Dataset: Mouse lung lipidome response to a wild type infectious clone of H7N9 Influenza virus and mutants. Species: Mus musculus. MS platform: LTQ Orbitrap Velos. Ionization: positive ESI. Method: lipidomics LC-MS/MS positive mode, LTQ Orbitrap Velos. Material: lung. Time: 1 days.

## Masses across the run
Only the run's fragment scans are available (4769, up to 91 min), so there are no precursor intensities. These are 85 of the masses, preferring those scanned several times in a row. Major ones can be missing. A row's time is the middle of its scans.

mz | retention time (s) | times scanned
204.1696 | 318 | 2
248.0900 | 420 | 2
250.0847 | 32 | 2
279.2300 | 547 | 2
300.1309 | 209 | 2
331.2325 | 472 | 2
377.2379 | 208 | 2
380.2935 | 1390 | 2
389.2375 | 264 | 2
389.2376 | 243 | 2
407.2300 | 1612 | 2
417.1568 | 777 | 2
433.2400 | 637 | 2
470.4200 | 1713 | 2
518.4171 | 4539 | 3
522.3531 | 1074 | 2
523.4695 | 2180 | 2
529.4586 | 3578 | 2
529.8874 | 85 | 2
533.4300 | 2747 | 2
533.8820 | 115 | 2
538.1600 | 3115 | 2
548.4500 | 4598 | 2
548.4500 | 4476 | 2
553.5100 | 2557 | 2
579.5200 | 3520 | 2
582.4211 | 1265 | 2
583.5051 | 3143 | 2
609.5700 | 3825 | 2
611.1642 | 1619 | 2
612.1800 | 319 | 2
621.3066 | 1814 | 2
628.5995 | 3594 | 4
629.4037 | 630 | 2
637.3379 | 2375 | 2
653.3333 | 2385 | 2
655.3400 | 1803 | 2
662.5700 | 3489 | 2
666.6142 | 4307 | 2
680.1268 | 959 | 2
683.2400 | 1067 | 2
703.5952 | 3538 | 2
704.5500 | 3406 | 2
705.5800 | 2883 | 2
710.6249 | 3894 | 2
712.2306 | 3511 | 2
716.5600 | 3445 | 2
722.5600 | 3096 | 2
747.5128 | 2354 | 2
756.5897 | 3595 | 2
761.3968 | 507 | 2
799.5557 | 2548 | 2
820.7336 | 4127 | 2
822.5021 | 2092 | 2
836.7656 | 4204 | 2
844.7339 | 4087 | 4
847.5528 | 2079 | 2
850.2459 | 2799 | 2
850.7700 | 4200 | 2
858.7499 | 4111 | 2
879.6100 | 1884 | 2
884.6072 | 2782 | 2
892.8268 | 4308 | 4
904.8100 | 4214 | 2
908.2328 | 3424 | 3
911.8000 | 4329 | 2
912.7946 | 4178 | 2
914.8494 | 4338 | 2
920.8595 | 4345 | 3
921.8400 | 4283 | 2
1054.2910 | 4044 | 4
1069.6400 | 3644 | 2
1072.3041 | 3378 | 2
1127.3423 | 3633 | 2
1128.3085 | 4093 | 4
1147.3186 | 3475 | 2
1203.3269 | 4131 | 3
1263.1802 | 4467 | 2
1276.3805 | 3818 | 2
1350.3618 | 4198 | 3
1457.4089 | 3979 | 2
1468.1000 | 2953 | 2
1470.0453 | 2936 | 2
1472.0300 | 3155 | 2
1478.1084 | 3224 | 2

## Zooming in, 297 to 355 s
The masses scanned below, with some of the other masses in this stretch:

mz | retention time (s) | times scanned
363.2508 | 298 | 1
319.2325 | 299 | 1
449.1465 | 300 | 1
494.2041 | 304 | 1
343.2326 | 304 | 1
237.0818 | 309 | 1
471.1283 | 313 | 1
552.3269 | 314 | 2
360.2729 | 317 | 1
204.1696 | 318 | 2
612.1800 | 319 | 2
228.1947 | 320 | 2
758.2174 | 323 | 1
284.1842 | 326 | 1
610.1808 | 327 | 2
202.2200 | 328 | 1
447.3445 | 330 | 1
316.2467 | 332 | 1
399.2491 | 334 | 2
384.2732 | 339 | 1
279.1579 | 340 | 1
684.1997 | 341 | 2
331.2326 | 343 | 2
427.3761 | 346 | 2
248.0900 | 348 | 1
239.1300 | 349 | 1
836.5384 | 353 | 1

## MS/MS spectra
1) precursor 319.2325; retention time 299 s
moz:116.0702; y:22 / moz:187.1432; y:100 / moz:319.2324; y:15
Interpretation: Ion C14H31N4O4+, likely [M+H]+ of C14H30N4O4; structure open.
Candidates for C14H30N4O4 [M+H]+, with the chance of each:
- 0.20 COC(=O)NCCCNCCCCNCCCNC(=O)OC (in silico)
- 0.80 something else
Assigned peaks:
- 319.2324 C14H31N4O4+ (precursor)
- 187.1432 C9H19N2O2+
- 116.0702 C5H10NO2+

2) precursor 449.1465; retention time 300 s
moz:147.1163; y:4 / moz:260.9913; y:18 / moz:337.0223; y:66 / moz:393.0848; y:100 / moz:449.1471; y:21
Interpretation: Tentative composition C19H31O8P2+. A better scan would help confirm this.
Candidates for C19H30O8P2 [M+H]+, with the chance of each:
- 0.32 CC(C)(C)c1ccc(OP2(=O)OCC3(COP(=O)(O)OC3)CO2)c(C(C)(C)C)c1
- 0.68 something else
Assigned peaks:
- 449.1471 C19H31O8P2+ (precursor)
- 393.0848 C15H23O8P2+
- 337.0223 C11H15O8P2+
- 260.9913 C5H11O8P2+

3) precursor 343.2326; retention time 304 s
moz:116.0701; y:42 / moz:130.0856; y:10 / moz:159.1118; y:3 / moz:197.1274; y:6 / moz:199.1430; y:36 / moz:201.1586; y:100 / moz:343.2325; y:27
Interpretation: Formula candidates: C16H31N4O4+ 0.66. If right, neutral C16H30N4O4, [M+H]+. If C16H31N4O4+: fragments: 201.1586 C10H21N2O2+, 199.1430 C10H19N2O2+, 197.1274 C10H17N2O2+, 130.0856 C6H12NO2+, 116.0701 C5H10NO2+.

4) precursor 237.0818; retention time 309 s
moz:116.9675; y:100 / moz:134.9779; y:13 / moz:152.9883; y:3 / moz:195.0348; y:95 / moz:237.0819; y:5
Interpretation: Reads as inorganic or metal-containing ion.

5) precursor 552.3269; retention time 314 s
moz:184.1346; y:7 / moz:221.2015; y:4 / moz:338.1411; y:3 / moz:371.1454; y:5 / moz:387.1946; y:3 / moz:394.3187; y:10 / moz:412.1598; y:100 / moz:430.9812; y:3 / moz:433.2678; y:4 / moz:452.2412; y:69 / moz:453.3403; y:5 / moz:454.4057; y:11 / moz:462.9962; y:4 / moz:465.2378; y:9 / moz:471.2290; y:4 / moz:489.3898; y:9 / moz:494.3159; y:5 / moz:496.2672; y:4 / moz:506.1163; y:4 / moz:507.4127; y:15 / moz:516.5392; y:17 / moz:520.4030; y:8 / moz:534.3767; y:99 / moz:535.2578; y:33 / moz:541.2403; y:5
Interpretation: Ion formula C26H51NO9P+; adduct and structure open. A better scan would help confirm this. Much of the strong signal is not assigned to this ion.

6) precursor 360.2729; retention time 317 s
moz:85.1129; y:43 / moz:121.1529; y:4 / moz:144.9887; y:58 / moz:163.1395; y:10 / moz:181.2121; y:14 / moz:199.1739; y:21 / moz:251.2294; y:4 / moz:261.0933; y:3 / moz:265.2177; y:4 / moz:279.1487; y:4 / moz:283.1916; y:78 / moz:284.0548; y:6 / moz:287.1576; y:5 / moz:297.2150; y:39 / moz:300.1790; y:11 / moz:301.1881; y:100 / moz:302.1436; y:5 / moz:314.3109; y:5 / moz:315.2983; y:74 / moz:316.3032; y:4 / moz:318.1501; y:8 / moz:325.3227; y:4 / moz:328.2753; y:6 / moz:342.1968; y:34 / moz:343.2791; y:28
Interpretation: Tentative composition C19H38NO5+. A better scan would help confirm this. Much of the strong signal is not assigned to this ion.

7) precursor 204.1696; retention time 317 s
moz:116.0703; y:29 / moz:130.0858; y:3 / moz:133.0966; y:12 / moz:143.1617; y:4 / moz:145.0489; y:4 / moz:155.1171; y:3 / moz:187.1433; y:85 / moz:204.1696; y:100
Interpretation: Ion formula C9H22N3O2+; adduct and structure open.
Candidates for C9H21N3O2 [M+H]+, with the chance of each:
- 0.10 methyl N-[3-(4-aminobutylamino)propyl]carbamate, COC(=O)NCCCNCCCCN
- 0.03 NCCCNCCCCNC(=O)CO (in silico)
- 0.03 methyl N-[4-(3-aminopropylamino)butyl]carbamate, COC(=O)NCCCCNCCCN (in silico)
- 0.84 something else
Assigned peaks:
- 204.1696 C9H22N3O2+ (precursor)
- 187.1433 C9H19N2O2+
- 155.1171 C8H15N2O+
- 133.0966 C5H13N2O2+
- 116.0703 C5H10NO2+

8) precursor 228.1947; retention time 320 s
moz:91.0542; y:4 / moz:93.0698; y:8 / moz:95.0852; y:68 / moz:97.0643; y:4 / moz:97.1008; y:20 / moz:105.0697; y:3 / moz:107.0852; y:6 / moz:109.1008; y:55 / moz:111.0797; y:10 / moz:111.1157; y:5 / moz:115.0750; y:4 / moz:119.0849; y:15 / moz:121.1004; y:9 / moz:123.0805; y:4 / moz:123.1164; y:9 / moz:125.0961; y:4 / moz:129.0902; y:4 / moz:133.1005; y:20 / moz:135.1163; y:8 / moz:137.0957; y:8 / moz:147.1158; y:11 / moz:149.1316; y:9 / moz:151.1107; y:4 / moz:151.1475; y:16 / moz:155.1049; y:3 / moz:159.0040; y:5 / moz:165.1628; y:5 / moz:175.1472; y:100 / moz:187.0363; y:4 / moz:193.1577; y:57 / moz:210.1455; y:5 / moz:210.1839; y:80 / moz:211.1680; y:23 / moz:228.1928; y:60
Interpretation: Ion formula C13H26NO2+; adduct and structure open.
Assigned peaks:
- 228.1928 C13H26NO2+ (precursor)
- 211.1680 C13H23O2+
- 210.1839 C13H24NO+
- 193.1577 C13H21O+
- 175.1472 C13H19+
- 165.1628 C12H21+
- 151.1475 C11H19+
- 151.1107 C10H15O+
- 149.1316 C11H17+
- 147.1158 C11H15+
- 135.1163 C10H15+
- 133.1005 C10H13+
- 129.0902 C7H13O2+
- 123.1164 C9H15+
- 123.0805 C8H11O+
- 121.1004 C9H13+
- 119.0849 C9H11+
- 111.1157 C8H15+
- 111.0797 C7H11O+
- 109.1008 C8H13+
- 107.0852 C8H11+
- 97.1008 C7H13+
- 97.0643 C6H9O+
- 95.0852 C7H11+
- 93.0698 C7H9+
- 91.0542 C7H7+

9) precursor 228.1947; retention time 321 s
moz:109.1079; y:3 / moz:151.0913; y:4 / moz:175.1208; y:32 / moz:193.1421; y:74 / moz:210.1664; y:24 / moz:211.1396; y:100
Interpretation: Tentative composition C13H26NO2+. A better scan would help confirm this. Much of the strong signal is not assigned to this ion.

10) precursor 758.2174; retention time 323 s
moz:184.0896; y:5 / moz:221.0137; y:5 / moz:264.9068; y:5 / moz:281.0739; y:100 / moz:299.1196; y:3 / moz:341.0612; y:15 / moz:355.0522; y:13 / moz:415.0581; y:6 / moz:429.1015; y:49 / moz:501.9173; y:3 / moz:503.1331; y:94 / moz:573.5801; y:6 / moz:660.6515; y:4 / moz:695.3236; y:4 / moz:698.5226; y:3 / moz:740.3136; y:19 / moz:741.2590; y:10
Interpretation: Reads as siloxane background ion. A better scan would help confirm this.

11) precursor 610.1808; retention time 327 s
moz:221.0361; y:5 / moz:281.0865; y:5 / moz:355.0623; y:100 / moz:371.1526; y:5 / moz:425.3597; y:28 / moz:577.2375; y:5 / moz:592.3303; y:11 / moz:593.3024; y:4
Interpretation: Reads as siloxane background ion. A better scan would help confirm this.

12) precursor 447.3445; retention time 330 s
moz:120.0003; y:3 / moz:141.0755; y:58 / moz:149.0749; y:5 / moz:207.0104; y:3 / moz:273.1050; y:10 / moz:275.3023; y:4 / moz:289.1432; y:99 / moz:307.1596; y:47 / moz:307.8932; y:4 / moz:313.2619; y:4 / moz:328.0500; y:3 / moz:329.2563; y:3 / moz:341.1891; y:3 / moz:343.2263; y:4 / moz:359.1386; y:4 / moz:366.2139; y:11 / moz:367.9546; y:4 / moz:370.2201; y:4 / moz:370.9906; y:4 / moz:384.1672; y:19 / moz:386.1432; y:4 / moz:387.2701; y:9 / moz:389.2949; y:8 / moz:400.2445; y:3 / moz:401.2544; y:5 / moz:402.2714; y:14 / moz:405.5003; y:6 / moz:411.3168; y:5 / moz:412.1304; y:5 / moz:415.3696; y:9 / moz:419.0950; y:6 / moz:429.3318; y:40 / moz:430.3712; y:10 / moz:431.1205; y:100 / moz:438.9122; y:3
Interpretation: Tentative composition C28H47O4+. Much of the strong signal is not assigned to this ion.

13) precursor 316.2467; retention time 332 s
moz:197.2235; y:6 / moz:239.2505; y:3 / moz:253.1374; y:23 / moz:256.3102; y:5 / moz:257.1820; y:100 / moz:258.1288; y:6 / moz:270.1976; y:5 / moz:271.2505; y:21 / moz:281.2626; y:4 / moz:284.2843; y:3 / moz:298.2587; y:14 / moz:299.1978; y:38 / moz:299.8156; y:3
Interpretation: Tentative composition C17H34NO4+. Much of the strong signal is not assigned to this ion.

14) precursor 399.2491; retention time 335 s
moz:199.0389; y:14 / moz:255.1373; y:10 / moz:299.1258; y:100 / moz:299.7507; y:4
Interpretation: Likely Tri(butoxyethyl)phosphate, CCCCOCCOP(=O)(OCCOCCCC)OCCOCCCC (C18H39O7P, [M+H]+). A better scan would help confirm this.
Candidates for C18H39O7P [M+H]+, with the chance of each:
- 0.85 Tri(butoxyethyl)phosphate, CCCCOCCOP(=O)(OCCOCCCC)OCCOCCCC
- 0.15 something else
Assigned peaks:
- 299.1258 C11H24O7P+

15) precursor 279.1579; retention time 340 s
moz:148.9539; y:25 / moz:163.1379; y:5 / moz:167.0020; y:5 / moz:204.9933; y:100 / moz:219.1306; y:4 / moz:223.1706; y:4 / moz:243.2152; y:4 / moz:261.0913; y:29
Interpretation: Tentative composition C16H23O4+. A better scan would help confirm this. Much of the strong signal is not assigned to this ion.

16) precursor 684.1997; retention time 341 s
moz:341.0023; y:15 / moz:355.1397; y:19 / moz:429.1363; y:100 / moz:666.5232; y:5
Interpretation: Reads as siloxane background ion. A better scan would help confirm this.

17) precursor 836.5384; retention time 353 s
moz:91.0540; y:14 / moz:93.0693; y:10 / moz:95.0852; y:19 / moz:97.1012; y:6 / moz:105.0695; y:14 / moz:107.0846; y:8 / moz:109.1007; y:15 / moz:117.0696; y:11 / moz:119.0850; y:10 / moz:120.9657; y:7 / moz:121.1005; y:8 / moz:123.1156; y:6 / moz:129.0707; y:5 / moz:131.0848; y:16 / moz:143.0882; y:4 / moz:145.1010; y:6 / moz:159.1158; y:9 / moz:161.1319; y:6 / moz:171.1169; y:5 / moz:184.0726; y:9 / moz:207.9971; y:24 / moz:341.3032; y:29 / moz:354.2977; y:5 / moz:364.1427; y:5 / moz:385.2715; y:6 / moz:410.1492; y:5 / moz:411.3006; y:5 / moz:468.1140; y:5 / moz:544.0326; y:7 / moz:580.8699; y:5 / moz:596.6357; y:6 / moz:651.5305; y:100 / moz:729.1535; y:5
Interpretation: Level 3: PS 40:6 | C46H78NO10P | [M+H]+.
Assigned peaks:
- 411.3006 C24H44O3P+
- 410.1492 C23H25NO4P+
- 354.2977 C21H40NO3+
- 341.3032 C21H41O3+
- 171.1169 C13H15+
- 161.1319 C12H17+
- 159.1158 C12H15+
- 145.1010 C11H13+
- 131.0848 C10H11+
- 123.1156 C9H15+
- 121.1005 C9H13+
- 119.0850 C9H11+
- 117.0696 C9H9+
- 109.1007 C8H13+
- 107.0846 C8H11+
- 105.0695 C8H9+
- 97.1012 C7H13+
- 95.0852 C7H11+
- 93.0693 C7H9+
- 91.0540 C7H7+

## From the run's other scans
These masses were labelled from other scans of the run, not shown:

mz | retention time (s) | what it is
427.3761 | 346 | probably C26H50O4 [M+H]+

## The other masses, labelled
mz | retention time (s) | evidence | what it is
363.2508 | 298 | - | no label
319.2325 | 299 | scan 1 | probably C14H30N4O4 [M+H]+
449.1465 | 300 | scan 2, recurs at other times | tentatively C19H31O8P2+ (perhaps background, or a peak's tail)
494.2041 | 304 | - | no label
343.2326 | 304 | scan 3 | no label
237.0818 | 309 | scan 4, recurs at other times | probably an inorganic or metal-containing ion (perhaps background, or a peak's tail)
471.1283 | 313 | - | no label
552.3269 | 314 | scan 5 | probably C26H51NO9P+ (the spectrum may be mixed)
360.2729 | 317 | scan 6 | tentatively C19H38NO5+ (the spectrum may be mixed)
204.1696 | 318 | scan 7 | C9H22N3O2+
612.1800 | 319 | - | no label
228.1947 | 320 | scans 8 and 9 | C13H26NO2+
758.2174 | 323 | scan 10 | probably a siloxane background ion
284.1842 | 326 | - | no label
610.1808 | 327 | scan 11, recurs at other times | probably a siloxane background ion (perhaps background, or a peak's tail)
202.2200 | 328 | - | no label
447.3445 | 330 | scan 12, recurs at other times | tentatively C28H47O4+ (the spectrum may be mixed) (perhaps background, or a peak's tail)
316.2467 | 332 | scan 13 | tentatively C17H34NO4+ (the spectrum may be mixed)
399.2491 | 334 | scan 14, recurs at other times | likely Tri(butoxyethyl)phosphate, C18H39O7P [M+H]+, usually a lab contaminant (perhaps background, or a peak's tail)
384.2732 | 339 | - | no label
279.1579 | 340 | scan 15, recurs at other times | tentatively C16H23O4+ (the spectrum may be mixed) (perhaps background, or a peak's tail)
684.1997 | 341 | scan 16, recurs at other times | probably a siloxane background ion (perhaps background, or a peak's tail)
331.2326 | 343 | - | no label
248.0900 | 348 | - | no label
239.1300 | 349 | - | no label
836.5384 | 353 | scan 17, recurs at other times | PS 40:6, C46H78NO10P [M+H]+ (perhaps background, or a peak's tail)